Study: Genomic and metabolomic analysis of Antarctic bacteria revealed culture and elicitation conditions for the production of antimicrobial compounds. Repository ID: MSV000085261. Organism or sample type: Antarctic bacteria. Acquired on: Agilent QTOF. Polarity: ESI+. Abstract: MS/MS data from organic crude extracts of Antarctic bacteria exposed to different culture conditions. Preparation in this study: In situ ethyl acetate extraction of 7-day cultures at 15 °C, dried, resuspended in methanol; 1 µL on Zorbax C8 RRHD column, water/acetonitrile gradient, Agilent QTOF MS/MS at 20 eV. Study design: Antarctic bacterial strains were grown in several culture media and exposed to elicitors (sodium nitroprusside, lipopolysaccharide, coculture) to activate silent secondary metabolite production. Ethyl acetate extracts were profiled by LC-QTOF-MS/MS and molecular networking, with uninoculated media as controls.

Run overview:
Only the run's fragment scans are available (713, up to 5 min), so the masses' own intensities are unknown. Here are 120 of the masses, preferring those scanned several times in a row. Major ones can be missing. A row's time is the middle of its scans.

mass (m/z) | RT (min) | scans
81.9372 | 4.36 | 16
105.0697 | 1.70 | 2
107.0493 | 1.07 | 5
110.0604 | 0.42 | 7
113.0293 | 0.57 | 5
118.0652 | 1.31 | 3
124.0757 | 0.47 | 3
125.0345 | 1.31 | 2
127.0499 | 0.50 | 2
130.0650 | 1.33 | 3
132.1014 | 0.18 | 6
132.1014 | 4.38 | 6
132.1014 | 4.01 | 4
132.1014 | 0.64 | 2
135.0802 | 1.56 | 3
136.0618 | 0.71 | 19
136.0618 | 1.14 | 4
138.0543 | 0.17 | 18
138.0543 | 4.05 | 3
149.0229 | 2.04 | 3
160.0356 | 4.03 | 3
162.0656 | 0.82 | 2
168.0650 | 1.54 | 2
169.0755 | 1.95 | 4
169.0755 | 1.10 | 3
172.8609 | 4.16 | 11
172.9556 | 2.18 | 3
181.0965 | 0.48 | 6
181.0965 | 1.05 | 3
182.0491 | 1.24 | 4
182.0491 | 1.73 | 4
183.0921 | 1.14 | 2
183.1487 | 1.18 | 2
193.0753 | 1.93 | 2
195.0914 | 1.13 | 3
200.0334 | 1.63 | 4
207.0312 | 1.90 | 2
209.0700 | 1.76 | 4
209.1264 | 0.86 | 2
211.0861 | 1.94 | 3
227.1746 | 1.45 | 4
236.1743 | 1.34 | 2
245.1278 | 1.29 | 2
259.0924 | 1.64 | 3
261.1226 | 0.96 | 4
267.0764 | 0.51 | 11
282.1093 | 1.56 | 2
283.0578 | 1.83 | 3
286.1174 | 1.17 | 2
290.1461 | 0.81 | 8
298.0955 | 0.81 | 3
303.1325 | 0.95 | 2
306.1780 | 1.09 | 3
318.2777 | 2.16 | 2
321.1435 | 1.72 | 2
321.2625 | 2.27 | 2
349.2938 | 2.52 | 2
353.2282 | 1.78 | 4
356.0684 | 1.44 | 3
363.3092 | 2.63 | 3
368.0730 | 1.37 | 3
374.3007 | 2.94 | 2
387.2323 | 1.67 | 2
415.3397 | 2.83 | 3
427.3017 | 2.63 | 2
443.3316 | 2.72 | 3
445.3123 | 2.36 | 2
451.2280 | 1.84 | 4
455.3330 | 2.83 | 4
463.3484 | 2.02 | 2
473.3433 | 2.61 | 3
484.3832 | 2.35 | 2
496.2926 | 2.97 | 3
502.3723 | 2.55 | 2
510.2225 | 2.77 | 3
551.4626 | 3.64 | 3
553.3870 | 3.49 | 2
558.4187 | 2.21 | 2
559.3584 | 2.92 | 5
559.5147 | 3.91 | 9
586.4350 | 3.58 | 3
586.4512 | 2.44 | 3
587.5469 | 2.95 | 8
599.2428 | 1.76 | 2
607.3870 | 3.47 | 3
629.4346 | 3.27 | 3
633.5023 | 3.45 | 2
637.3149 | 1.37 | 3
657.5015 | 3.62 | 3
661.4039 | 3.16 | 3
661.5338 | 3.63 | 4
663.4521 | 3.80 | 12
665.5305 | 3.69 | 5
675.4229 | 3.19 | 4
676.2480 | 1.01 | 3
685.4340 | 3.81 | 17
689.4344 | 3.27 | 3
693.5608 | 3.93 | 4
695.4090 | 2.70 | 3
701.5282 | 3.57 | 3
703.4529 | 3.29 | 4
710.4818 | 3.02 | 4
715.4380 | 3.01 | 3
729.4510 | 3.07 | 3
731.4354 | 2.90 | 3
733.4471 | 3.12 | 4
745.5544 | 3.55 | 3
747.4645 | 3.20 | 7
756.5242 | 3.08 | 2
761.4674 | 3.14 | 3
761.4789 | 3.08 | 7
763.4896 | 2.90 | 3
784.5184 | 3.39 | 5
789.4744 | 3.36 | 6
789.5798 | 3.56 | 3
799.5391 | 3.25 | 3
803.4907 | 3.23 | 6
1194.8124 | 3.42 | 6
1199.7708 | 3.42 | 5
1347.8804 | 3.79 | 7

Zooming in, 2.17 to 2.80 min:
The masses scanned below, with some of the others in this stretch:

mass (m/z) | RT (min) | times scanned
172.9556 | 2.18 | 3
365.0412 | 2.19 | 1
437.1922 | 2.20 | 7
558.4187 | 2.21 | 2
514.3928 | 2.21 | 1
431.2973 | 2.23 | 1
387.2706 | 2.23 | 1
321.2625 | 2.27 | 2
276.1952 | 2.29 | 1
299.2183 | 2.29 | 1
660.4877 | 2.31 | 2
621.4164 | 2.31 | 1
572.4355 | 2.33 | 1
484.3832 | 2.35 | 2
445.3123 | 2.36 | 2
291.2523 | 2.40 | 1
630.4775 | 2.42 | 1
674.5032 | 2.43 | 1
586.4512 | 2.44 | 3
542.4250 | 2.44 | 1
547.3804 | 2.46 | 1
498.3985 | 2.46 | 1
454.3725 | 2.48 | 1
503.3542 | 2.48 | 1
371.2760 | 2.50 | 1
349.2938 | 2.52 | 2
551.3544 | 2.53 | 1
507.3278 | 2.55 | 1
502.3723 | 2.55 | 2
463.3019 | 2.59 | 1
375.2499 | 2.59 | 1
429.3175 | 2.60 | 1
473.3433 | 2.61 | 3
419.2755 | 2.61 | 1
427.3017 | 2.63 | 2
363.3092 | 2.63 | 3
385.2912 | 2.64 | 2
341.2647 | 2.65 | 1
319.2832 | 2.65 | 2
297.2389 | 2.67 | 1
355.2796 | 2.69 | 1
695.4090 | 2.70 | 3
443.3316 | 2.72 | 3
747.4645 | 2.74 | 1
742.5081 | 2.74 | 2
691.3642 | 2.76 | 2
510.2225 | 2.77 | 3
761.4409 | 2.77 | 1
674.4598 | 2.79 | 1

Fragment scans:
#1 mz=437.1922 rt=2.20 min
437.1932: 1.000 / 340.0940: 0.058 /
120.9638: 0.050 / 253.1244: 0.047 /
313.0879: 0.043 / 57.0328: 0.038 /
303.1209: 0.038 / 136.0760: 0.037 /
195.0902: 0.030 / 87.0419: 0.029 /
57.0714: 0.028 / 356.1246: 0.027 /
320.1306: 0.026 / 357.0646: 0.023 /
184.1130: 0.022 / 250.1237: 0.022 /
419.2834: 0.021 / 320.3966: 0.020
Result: Best ion formula, uncertain: C24H30NaO6+. This ion alone may not settle the call.

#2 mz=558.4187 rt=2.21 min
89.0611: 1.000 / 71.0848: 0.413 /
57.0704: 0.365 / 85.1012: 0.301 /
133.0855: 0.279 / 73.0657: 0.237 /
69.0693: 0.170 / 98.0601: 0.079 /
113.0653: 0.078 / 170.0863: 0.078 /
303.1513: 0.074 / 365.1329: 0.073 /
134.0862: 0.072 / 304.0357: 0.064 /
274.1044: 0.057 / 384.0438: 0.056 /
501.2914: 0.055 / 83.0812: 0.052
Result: The ion is C27H60NO10+. Class: Organooxygen compounds.
Peak assignments:
57.0704 = C4H9+
69.0693 = C5H9+
71.0848 = C5H11+
73.0657 = C4H9O+
85.1012 = C6H13+
133.0855 = C6H13O3+

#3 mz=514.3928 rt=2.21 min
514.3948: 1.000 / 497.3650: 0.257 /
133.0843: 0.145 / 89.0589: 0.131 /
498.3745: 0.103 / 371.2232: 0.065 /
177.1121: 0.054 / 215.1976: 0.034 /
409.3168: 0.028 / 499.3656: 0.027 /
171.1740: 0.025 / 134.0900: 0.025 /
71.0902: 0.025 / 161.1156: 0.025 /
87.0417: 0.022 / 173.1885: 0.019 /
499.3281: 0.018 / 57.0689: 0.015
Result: [M+NH4]+ of C25H52O9; best candidate, uncertain: CCCCCCCCCOCCOCCOCCOCCOCCOCCOCCOCCO.
Peak assignments:
57.0689 = C4H9+
89.0589 = C4H9O2+
133.0843 = C6H13O3+
161.1156 = C8H17O3+
171.1740 = C11H23O+
173.1885 = C11H25O+
177.1121 = C8H17O4+
371.2232 = C16H35O9+ loss of C9H21N
409.3168 = C21H45O7+ loss of C4H11NO2
497.3650 = C25H53O9+ loss of NH3
514.3948 = C25H56NO9+ (precursor)
Candidates for C25H52O9 [M+NH4]+, with the chance of each:
0.51 CCCCCCCCCOCCOCCOCCOCCOCCOCCOCCOCCO
0.49 not listed

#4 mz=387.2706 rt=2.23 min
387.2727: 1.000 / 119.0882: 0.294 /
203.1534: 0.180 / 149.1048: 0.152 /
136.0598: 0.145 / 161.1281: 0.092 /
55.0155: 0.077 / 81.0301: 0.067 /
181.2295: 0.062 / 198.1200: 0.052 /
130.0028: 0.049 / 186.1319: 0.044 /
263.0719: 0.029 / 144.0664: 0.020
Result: The ion is C19H40NaO6+. This ion alone may not settle the call.

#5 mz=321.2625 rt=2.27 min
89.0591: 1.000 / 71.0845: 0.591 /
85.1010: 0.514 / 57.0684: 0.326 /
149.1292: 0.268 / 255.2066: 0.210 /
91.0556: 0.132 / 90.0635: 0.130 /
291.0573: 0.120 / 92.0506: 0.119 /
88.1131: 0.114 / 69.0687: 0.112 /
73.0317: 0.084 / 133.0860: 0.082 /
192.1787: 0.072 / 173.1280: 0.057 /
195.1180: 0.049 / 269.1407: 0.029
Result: Ion C17H37O5+, likely [M+H]+ of C17H36O5; structure open. Class: Organooxygen compounds. A better scan would help confirm this.
Peak assignments:
57.0684 = C4H9+
69.0687 = C5H9+
71.0845 = C5H11+
85.1010 = C6H13+
Candidates for C17H36O5 [M+H]+, with the chance of each:
0.33 2-[2-[2-(2-nonoxyethoxy)ethoxy]ethoxy]ethanol, CCCCCCCCCOCCOCCOCCOCCO
0.03 2-[2-[2-[2-(3-methyloctoxy)ethoxy]ethoxy]ethoxy]ethanol, CCCCCC(C)CCOCCOCCOCCOCCO
0.64 not listed

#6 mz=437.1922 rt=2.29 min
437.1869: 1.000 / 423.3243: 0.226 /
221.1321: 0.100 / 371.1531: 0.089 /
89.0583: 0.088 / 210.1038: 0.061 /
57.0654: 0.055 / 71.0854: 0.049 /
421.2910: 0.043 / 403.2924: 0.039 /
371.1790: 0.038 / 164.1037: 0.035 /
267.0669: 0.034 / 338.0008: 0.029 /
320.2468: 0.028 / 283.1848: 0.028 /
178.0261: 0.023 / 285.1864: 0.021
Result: By mass alone: 89.0583 C4H9O2+, 71.0854 C5H11+.

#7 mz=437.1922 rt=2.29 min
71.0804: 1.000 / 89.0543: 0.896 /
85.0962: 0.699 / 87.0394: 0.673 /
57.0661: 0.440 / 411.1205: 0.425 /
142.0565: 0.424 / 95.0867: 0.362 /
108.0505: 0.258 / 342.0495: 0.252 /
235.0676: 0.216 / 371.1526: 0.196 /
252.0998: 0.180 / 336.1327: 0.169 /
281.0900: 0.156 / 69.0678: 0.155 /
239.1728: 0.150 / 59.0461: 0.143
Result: Best ion formula, uncertain: C24H30NaO6+. This ion alone may not settle the call. Much of the strong signal is not assigned to this ion.

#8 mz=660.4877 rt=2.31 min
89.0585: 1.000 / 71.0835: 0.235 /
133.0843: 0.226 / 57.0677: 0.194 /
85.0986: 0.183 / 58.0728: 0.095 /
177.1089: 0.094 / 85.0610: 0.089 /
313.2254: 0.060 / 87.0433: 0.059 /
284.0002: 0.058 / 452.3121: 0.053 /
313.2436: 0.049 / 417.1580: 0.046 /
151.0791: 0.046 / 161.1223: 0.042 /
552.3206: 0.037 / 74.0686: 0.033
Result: Best ion formula, uncertain: C32H70NO12+. A better scan would help confirm this.
Peak assignments:
87.0433 = C4H7O2+
89.0585 = C4H9O2+
133.0843 = C6H13O3+
Candidates for C32H66O12 [M+NH4]+, with the chance of each:
0.24 CCCCCCCCCCOCCOCCOCCOCCOCCOCCOCCOCCOCCOCCOCCO
0.03 CCCCCCCCOCCCCOCCOCCOCCOCCOCCOCCOCCOCCOCCOCCO
0.73 not listed

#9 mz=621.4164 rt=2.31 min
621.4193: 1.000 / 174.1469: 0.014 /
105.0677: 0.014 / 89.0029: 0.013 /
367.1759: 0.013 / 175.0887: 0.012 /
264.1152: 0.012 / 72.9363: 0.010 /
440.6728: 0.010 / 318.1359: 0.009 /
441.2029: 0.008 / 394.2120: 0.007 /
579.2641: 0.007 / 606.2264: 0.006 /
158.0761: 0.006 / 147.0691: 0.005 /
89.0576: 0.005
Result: Best ion formula, uncertain: C30H62NaO11+. This ion alone may not settle the call.

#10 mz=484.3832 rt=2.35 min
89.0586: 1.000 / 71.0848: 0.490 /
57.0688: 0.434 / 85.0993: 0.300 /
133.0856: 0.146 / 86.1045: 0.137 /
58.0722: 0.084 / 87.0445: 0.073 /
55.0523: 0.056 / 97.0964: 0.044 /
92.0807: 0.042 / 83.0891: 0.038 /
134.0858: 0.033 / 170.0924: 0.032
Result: [M+NH4]+ of C24H50O8; a weak lead is CCCCCCCCCCOCCOCCOCCOCCOCCOCCOCCO or something close to it. Class: Organooxygen compounds.
Peak assignments:
57.0688 = C4H9+
71.0848 = C5H11+
85.0993 = C6H13+
87.0445 = C4H7O2+
89.0586 = C4H9O2+
133.0856 = C6H13O3+

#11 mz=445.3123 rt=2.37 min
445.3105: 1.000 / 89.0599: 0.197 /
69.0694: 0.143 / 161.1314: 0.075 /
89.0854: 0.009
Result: Ion C22H46NaO7+, likely [M+Na]+ of C22H46O7; structure open. Class: Organooxygen compounds. This ion alone may not settle the call.
Peak assignments:
69.0694 = C5H9+
89.0599 = C4H9O2+
161.1314 = C12H17+
445.3105 = C22H46NaO7+ (precursor)

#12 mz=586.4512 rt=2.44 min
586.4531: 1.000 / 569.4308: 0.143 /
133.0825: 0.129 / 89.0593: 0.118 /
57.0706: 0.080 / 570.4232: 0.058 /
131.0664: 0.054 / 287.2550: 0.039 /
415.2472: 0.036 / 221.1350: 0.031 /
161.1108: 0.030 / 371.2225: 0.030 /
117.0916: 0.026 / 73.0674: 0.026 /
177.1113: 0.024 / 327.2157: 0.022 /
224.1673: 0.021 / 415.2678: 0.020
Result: Best ion formula, uncertain: C29H64NO10+.

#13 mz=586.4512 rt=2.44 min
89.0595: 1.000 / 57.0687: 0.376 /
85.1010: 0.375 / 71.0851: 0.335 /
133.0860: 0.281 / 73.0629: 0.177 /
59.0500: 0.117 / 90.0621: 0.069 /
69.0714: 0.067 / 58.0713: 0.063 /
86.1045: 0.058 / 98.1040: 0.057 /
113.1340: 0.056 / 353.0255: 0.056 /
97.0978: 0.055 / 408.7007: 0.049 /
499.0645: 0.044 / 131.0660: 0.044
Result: [M+NH4]+ of C29H60O10; a weak lead is CCCCCCCCCCCOCCOCCOCCOCCOCCOCCOCCOCCOCCO or something close to it. Class: Organooxygen compounds.
Peak assignments:
57.0687 = C4H9+
59.0500 = C3H7O+
71.0851 = C5H11+
73.0629 = C4H9O+
85.1010 = C6H13+
89.0595 = C4H9O2+
133.0860 = C6H13O3+

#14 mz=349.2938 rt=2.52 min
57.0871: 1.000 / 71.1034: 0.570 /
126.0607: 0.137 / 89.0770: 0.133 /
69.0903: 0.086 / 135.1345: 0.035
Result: The ion is C19H41O5+. A better scan would help confirm this. Much of the strong signal is not assigned to this ion.

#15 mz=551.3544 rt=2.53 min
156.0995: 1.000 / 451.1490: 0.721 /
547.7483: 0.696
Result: Best ion formula, uncertain: C29H52NaO8+. This ion alone may not settle the call.

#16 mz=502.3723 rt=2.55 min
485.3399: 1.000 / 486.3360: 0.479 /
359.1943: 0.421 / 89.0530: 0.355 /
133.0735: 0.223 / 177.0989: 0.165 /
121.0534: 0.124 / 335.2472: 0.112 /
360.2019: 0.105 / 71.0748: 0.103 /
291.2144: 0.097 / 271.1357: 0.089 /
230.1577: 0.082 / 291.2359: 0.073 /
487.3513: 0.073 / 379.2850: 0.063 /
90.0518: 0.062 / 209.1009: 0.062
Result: Best ion formula, uncertain: C27H52NO7+. A better scan would help confirm this.

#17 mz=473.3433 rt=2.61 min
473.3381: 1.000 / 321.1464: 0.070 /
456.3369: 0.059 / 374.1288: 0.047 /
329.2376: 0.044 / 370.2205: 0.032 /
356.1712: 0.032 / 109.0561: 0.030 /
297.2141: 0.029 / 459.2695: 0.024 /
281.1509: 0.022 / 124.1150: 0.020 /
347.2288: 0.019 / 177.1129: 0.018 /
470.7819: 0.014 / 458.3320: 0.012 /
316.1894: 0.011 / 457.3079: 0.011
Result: Best ion formula, uncertain: C24H50NaO7+. This ion alone may not settle the call.

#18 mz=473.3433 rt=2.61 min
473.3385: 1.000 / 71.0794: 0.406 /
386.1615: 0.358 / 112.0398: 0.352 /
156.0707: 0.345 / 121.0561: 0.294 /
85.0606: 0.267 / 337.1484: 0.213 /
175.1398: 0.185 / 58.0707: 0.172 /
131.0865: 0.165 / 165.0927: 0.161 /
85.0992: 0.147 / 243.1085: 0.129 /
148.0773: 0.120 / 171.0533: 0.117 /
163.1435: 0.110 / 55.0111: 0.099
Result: The ion is C24H50NaO7+. This ion alone may not settle the call. Much of the strong signal is not assigned to this ion.

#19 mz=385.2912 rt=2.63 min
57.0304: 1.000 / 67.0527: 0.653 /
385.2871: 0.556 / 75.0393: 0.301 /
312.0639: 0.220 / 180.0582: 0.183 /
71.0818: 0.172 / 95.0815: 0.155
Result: The ion is C20H42NaO5+. This ion alone may not settle the call.

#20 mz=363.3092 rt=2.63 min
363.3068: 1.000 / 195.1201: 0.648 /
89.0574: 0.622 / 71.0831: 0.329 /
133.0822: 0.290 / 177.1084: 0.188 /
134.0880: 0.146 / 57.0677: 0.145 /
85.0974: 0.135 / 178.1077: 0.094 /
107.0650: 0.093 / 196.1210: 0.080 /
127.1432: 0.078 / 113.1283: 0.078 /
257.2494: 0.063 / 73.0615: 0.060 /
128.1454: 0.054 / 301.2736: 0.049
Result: The ion is C20H43O5+. A better scan would help confirm this. Much of the strong signal is not assigned to this ion.

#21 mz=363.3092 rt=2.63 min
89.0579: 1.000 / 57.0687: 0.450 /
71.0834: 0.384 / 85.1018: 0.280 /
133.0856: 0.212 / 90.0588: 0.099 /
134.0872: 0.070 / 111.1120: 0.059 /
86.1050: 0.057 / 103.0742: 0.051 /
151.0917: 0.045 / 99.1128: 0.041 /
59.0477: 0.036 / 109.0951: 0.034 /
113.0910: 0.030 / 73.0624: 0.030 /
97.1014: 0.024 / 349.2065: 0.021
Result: Likely 3,6,9,12-Tetraoxatetracosan-1-ol, CCCCCCCCCCCCOCCOCCOCCOCCO or a close isomer (C20H42O5, [M+H]+). Class: Organooxygen compounds.
Peak assignments:
57.0687 = C4H9+
85.1018 = C6H13+
103.0742 = C5H11O2+

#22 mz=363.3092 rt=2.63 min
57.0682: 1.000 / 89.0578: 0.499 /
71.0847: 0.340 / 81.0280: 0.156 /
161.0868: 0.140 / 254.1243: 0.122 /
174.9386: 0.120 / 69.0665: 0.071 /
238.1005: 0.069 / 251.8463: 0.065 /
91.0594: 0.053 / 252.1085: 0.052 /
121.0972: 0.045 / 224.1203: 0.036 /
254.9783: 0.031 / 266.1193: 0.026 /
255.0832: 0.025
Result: Likely 3,6,9,12-Tetraoxatetracosan-1-ol, CCCCCCCCCCCCOCCOCCOCCOCCO or a close isomer (C20H42O5, [M+H]+). Class: Organooxygen compounds. A better scan would help confirm this.
Peak assignments:
57.0682 = C4H9+
71.0847 = C5H11+
Candidates for C20H42O5 [M+H]+, with the chance of each:
0.42 3,6,9,12-Tetraoxatetracosan-1-ol, CCCCCCCCCCCCOCCOCCOCCOCCO
0.58 not listed

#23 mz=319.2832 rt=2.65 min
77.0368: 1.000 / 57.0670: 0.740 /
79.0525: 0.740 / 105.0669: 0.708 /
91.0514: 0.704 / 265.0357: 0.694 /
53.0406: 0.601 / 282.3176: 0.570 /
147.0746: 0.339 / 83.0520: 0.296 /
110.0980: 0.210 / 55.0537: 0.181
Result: Best ion formula, uncertain: C18H39O4+. A better scan would help confirm this. Much of the strong signal is not assigned to this ion.

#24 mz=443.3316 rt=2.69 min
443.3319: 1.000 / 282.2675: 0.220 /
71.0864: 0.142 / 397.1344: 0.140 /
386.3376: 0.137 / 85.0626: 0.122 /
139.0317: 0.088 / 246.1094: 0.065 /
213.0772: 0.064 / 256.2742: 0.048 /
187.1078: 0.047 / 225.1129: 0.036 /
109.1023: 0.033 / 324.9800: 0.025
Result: Likely siloxane background ion. A better scan would help confirm this.

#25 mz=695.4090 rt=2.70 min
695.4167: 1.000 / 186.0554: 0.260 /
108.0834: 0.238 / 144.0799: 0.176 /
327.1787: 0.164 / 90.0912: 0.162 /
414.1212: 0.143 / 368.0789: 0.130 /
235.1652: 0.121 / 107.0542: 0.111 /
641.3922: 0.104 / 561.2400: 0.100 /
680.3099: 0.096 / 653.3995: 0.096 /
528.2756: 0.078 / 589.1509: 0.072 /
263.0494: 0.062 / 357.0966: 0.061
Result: Mass differences fit C2H2O to 653.3995. By mass alone: 90.0912 C4H12NO+.

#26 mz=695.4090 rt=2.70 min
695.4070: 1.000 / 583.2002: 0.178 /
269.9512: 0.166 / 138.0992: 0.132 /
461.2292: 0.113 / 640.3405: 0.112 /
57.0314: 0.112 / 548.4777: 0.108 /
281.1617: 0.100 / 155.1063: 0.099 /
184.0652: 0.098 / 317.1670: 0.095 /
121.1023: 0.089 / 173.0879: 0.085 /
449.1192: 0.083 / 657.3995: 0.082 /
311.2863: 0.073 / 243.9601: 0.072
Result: By mass alone: 121.1023 C9H13+.

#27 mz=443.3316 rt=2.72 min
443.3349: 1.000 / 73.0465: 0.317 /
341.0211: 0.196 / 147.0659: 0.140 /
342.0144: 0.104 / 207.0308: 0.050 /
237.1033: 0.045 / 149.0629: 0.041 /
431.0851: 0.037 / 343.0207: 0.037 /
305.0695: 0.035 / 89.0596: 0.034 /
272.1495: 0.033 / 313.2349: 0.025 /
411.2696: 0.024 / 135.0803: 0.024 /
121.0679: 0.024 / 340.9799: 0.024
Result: Likely siloxane background ion. A better scan would help confirm this.

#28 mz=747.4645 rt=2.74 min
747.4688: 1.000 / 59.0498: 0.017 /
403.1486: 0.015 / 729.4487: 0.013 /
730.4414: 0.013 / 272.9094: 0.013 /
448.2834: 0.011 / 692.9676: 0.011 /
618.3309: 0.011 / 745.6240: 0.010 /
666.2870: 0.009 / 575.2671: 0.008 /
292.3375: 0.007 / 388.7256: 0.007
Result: The ion is C40H68NaO11+. A better scan would help confirm this.

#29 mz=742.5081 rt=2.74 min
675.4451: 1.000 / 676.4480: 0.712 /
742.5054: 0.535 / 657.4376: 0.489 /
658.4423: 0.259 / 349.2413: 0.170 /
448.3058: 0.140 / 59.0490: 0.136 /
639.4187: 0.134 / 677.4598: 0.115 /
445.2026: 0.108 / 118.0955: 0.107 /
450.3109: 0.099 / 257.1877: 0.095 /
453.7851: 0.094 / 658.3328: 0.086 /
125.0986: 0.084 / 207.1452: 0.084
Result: [M+NH4]+ of C40H68O11; best candidate, uncertain: Nigericin, COC1CC(CC2CCC(C)C(C(C)C(=O)O)O2)OC2(OC(C)(C3CCC(C)(C4OC(C5OC(O)(CO)C(C)CC5C)CC4C)O3)CC2C)C1C.
Peak assignments:
59.0490 = C3H7O+
257.1877 = C18H25O+
445.2026 = C21H33O10+
448.3058 = C26H42NO5+
639.4187 = C39H59O7+
657.4376 = C39H61O8+
675.4451 = C39H63O9+
677.4598 = C39H65O9+
742.5054 = C40H72NO11+ (precursor)
Candidates for C40H68O11 [M+NH4]+, with the chance of each:
0.51 Nigericin, COC1CC(CC2CCC(C)C(C(C)C(=O)O)O2)OC2(OC(C)(C3CCC(C)(C4OC(C5OC(O)(CO)C(C)CC5C)CC4C)O3)CC2C)C1C
0.18 Abierixin, COC1CC(CC(O)CCC(C)C=C(C)C(=O)O)OC2(OC(C)(C3CCC(C)(C4OC(C5OC(O)(CO)C(C)CC5C)CC4C)O3)CC2C)C1C
0.31 not listed

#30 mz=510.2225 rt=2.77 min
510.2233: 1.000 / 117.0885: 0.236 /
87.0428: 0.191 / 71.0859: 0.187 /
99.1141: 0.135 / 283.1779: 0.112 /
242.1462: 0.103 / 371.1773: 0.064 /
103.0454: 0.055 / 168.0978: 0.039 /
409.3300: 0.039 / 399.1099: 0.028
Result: By mass alone: 87.0428 C4H7O2+, 71.0859 C5H11+.

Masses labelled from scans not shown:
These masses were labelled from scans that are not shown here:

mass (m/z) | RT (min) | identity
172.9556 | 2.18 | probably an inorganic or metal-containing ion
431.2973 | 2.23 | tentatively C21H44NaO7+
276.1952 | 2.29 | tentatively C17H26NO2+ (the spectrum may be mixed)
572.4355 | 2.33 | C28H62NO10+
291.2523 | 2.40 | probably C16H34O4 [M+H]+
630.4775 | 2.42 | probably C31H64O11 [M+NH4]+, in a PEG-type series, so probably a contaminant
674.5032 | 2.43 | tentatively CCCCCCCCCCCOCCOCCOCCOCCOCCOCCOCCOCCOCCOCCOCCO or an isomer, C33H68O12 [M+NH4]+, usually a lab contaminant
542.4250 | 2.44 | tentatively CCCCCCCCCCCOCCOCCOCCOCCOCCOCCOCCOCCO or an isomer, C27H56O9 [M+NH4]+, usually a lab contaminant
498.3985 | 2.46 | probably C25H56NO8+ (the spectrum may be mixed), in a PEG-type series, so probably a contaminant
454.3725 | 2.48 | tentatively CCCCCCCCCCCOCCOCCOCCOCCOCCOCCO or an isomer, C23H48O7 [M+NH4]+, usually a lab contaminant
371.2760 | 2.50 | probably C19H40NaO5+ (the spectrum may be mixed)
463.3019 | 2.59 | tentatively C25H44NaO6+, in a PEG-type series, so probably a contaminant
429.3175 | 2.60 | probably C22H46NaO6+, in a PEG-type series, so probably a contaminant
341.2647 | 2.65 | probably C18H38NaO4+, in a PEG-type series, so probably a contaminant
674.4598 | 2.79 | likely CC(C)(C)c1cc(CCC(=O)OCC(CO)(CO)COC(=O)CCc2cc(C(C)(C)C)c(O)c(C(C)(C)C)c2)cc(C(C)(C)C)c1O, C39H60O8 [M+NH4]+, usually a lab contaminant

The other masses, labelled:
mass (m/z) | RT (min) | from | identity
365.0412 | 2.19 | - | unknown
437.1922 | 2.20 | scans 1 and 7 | tentatively C24H30NaO6+
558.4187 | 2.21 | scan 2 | C27H60NO10+
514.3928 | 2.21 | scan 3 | tentatively CCCCCCCCCOCCOCCOCCOCCOCCOCCOCCOCCO, C25H52O9 [M+NH4]+, usually a lab contaminant
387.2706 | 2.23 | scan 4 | probably C19H40NaO6+
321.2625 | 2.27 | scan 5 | probably C17H36O5 [M+H]+
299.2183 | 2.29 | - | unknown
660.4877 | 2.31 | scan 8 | tentatively C32H70NO12+
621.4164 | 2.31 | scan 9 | tentatively C30H62NaO11+
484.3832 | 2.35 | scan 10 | tentatively CCCCCCCCCCOCCOCCOCCOCCOCCOCCOCCO or an isomer, C24H50O8 [M+NH4]+, usually a lab contaminant
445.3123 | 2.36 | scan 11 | probably C22H46O7 [M+Na]+
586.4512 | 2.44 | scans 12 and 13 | tentatively CCCCCCCCCCCOCCOCCOCCOCCOCCOCCOCCOCCOCCO or an isomer, C29H60O10 [M+NH4]+, usually a lab contaminant
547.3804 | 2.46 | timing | probably [M+Na]+ of the molecule that gives 542.4250 (tentatively CCCCCCCCCCCOCCOCCOCCOCCOCCOCCOCCOCCO or an isomer), usually a lab contaminant
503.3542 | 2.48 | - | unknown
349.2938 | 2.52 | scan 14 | probably C19H41O5+ (the spectrum may be mixed)
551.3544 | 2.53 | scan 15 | tentatively C29H52NaO8+, in a PEG-type series, so probably a contaminant
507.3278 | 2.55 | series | probably an ethoxylated polymer, in a series with steps of C2H4O
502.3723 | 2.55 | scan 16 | tentatively C27H52NO7+
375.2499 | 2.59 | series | probably an ethoxylated polymer, in a series with steps of C2H4O
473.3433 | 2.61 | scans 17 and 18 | tentatively C24H50NaO7+, in a PEG-type series, so probably a contaminant
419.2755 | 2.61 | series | probably an ethoxylated polymer, in a series with steps of C2H4O
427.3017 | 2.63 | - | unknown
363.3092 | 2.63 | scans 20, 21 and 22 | likely 3,6,9,12-Tetraoxatetracosan-1-ol or an isomer, C20H42O5 [M+H]+, usually a lab contaminant
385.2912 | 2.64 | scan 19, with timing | probably [M+Na]+ of the molecule that gives 363.3092 (likely 3,6,9,12-Tetraoxatetracosan-1-ol or an isomer), usually a lab contaminant
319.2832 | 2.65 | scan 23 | tentatively C18H39O4+ (the spectrum may be mixed)
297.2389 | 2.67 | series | probably an ethoxylated polymer, in a series with steps of C2H4O
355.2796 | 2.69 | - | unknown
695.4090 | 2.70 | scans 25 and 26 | unknown
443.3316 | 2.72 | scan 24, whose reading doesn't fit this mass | unknown
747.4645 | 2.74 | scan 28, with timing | probably [M+Na]+ of the molecule that gives 742.5081 (tentatively Nigericin)
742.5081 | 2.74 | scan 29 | tentatively Nigericin, C40H68O11 [M+NH4]+
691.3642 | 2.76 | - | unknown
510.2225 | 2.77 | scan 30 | unknown
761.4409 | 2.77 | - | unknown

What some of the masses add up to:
- At 2.44 min, 2 masses probably come from one molecule, tentatively CCCCCCCCCCCOCCOCCOCCOCCOCCOCCOCCOCCO or an isomer (C27H56O9), usually a lab contaminant: 542.4250 [M+NH4]+ and 547.3804 [M+Na]+.
- At 2.63 min, 2 masses probably come from one molecule, likely 3,6,9,12-Tetraoxatetracosan-1-ol or an isomer (C20H42O5), usually a lab contaminant: 363.3092 [M+H]+ and 385.2912 [M+Na]+.
- At 2.74 min, 2 masses probably come from one molecule, tentatively Nigericin (C40H68O11): 742.5081 [M+NH4]+ and 747.4645 [M+Na]+.